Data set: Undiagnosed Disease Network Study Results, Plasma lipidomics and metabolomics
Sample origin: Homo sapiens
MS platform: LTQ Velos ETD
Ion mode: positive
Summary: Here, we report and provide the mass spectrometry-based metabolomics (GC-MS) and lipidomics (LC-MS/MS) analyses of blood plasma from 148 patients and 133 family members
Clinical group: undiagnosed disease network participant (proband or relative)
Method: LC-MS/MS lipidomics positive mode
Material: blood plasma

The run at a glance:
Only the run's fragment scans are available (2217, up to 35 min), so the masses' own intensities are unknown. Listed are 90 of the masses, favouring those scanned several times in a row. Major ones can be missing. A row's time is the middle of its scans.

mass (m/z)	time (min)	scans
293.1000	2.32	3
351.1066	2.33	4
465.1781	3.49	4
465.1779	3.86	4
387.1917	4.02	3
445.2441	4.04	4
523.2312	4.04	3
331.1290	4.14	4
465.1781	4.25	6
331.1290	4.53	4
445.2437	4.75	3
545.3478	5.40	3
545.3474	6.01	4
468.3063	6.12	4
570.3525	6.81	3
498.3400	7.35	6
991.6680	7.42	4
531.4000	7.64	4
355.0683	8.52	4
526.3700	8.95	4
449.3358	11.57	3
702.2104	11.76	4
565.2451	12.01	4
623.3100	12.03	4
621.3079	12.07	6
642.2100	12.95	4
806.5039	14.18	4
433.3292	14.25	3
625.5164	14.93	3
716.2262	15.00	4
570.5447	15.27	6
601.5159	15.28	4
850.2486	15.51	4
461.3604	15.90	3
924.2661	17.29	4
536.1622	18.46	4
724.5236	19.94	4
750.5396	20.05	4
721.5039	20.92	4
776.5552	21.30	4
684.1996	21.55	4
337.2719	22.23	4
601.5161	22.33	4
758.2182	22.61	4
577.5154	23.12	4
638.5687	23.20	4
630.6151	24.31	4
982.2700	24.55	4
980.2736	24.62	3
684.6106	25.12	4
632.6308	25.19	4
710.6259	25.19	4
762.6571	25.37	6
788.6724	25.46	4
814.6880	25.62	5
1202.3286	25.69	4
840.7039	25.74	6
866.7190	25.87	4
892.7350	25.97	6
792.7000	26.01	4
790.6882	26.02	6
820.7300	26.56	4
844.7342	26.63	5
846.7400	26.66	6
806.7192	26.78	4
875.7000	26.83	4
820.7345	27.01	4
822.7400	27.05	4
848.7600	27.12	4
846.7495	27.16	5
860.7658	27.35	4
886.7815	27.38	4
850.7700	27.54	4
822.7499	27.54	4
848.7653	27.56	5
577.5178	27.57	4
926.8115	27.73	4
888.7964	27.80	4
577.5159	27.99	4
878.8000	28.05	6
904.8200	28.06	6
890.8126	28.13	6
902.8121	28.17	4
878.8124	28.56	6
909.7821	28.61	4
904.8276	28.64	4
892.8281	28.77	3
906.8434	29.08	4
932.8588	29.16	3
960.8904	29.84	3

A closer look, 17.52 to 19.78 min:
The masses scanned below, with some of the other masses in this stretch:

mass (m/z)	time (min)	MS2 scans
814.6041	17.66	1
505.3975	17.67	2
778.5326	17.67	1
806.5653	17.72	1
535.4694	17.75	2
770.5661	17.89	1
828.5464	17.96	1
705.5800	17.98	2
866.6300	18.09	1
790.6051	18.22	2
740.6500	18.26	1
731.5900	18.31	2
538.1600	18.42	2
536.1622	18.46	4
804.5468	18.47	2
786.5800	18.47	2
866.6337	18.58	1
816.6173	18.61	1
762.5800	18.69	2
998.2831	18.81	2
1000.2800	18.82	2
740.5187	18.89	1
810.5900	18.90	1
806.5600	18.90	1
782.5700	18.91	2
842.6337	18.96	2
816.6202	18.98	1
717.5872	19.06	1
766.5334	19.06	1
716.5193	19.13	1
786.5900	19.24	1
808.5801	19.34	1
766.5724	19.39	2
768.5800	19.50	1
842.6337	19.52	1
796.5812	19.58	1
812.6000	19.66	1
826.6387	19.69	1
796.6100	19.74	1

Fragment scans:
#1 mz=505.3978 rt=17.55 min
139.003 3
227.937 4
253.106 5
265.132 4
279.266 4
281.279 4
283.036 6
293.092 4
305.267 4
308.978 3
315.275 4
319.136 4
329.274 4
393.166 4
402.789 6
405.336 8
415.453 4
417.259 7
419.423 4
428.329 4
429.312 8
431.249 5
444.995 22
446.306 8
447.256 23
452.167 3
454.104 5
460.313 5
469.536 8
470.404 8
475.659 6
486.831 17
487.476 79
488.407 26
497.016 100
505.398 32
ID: Ion formula probably C30H53N2O4+. This scan alone may not settle the call. Some main peaks are unassigned, so the spectrum may be mixed.

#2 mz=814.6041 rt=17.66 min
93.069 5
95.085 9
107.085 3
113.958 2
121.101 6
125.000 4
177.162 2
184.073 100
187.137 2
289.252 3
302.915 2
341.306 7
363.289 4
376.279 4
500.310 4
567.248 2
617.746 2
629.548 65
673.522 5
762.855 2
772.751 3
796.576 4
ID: Fragments with one fitting formula: 121.101 C9H13+, 95.085 C7H11+, 93.069 C7H9+. No confident formula. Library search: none.

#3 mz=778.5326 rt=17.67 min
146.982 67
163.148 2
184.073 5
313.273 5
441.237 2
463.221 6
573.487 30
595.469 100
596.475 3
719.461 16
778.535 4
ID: Ion formula probably C42H78NNaO8P+. Estimated probability 0.51. Class: Glycerophospholipids.
Annotated peaks:
  146.982 = C2H5NaO4P+
  313.273 = C19H37O3+
  463.221 = C23H37NaO6P+
  573.487 = C37H65O4+
  719.461 = C39H69NaO8P+
  778.535 = C42H78NNaO8P+ (precursor)

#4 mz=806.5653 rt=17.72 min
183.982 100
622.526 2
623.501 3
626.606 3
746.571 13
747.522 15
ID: Composition C46H81NO8P+; not identified further. This scan alone may not settle the call. Some main peaks are unassigned, so the spectrum may be mixed.

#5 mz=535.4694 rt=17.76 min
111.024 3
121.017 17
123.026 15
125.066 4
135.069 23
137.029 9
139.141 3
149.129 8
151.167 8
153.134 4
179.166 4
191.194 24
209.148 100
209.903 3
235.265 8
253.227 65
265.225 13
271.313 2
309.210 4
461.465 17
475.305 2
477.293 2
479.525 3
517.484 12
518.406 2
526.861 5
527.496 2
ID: Composition C34H63O4+; not identified further. This scan alone may not settle the call.

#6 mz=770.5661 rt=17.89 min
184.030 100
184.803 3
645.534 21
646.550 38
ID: C43H81NO8P+; most likely C43H80NO8P as [M+H]+. No structure assigned. Estimated probability 0.78. Class: Glycerophospholipids.
Annotated peaks:
  645.534 = C41H74O3P+
  646.550 = C37H77NO5P+

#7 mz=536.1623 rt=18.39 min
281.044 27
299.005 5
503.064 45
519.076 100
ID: Likely siloxane background ion. This scan alone may not settle the call. Estimated probability 0.93.

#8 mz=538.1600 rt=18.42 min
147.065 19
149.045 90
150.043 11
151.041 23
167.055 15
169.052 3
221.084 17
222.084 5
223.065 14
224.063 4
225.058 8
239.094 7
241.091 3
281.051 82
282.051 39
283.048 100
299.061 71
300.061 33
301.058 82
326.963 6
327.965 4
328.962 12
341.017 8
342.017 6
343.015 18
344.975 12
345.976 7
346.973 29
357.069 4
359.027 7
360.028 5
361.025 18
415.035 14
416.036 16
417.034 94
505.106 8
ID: Fragments with one fitting formula: 149.045 C5H9O5+, 147.065 C6H11O4+. No confident formula. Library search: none.

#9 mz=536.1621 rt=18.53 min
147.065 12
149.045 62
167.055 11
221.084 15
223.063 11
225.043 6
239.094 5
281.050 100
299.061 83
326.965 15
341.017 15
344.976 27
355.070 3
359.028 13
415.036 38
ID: Fragments with one fitting formula: 149.045 C5H9O5+, 147.065 C6H11O4+. No confident formula. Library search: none.

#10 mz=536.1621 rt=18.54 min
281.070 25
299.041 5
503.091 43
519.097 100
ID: Likely siloxane background ion. This scan alone may not settle the call. Estimated probability 0.93.

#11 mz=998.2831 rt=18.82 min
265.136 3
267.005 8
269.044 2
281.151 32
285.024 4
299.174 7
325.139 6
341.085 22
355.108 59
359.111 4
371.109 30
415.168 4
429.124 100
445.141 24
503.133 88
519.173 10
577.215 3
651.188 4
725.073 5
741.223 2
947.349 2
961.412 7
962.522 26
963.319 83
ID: Likely siloxane background ion. This scan alone may not settle the call. Estimated probability 0.93.

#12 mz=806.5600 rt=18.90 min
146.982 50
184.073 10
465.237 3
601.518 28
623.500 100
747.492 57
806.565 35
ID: Probably PC 36:3, C44H82NO8P, as [M+Na]+. Estimated probability 0.84.
Annotated peaks:
  146.982 = C2H5NaO4P+
  601.518 = C39H69O4+
  747.492 = C41H73NaO8P+
  806.565 = C44H82NNaO8P+ (precursor)

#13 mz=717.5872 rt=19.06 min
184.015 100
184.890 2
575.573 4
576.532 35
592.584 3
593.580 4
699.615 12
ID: C40H82N2O6P+; most likely C40H81N2O6P as [M+H]+. No structure assigned. Estimated probability 0.75.
Annotated peaks:
  184.015 = C7H7NO3P+
  576.532 = C37H70NO3+

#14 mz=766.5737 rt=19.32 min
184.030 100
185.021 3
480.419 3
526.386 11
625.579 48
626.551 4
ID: Ion formula probably C44H81NO7P+. Estimated probability 0.74. Class: Glycerophospholipids. This scan alone may not settle the call.
Annotated peaks:
  526.386 = C26H57NO7P+
  625.579 = C42H75NO2+•

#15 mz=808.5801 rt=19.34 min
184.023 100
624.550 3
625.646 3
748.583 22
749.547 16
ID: Tentatively the lipid PC 38:5 (C46H82NO8P, [M+H]+). Estimated probability 0.70.
Annotated peaks:
  184.023 = C7H6NO5+
  749.547 = C44H78O7P+

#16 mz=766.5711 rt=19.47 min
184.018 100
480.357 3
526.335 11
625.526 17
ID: Ion formula probably C44H81NO7P+.

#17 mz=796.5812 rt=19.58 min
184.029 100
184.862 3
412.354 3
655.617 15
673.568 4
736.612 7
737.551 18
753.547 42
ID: Ion formula probably C45H83NO8P+. This scan alone may not settle the call.

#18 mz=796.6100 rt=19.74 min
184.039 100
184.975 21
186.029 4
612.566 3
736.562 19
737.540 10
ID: Tentatively the lipid PC O-38:5 (C46H84NO7P, [M+H]+). The selected precursor is its M+2 isotope peak. Estimated probability 0.60.

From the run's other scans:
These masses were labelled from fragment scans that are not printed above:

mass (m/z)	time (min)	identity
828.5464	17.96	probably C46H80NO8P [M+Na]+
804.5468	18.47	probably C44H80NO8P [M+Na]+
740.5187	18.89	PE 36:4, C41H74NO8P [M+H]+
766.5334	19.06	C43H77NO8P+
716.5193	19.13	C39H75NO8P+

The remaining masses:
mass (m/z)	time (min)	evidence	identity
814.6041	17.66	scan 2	not assigned
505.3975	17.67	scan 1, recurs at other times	tentatively C30H53N2O4+ (the spectrum may be mixed) (perhaps background, or a peak's tail)
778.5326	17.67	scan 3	tentatively C42H78NNaO8P+
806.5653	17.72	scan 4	probably C46H81NO8P+ (the spectrum may be mixed)
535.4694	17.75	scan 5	probably C34H63O4+
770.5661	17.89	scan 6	probably C43H80NO8P [M+H]+
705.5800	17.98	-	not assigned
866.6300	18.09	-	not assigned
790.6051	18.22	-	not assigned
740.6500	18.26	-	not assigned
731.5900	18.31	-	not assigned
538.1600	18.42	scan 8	not assigned
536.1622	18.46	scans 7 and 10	probably a siloxane background ion
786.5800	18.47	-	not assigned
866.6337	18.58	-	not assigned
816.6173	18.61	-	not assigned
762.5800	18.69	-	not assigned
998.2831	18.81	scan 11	probably a siloxane background ion
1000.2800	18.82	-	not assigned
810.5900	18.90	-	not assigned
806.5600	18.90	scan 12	likely PC 36:3, C44H82NO8P [M+Na]+
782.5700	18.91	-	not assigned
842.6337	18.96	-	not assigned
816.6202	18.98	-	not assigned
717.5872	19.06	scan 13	probably C40H81N2O6P [M+H]+
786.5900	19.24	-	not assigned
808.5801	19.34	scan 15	tentatively PC 38:5, C46H82NO8P [M+H]+
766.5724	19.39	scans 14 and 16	tentatively C44H81NO7P+
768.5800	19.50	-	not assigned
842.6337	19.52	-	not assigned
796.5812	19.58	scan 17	tentatively C45H83NO8P+
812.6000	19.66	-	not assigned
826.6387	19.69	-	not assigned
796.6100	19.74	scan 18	perhaps an isotope peak of C46H85NO7P+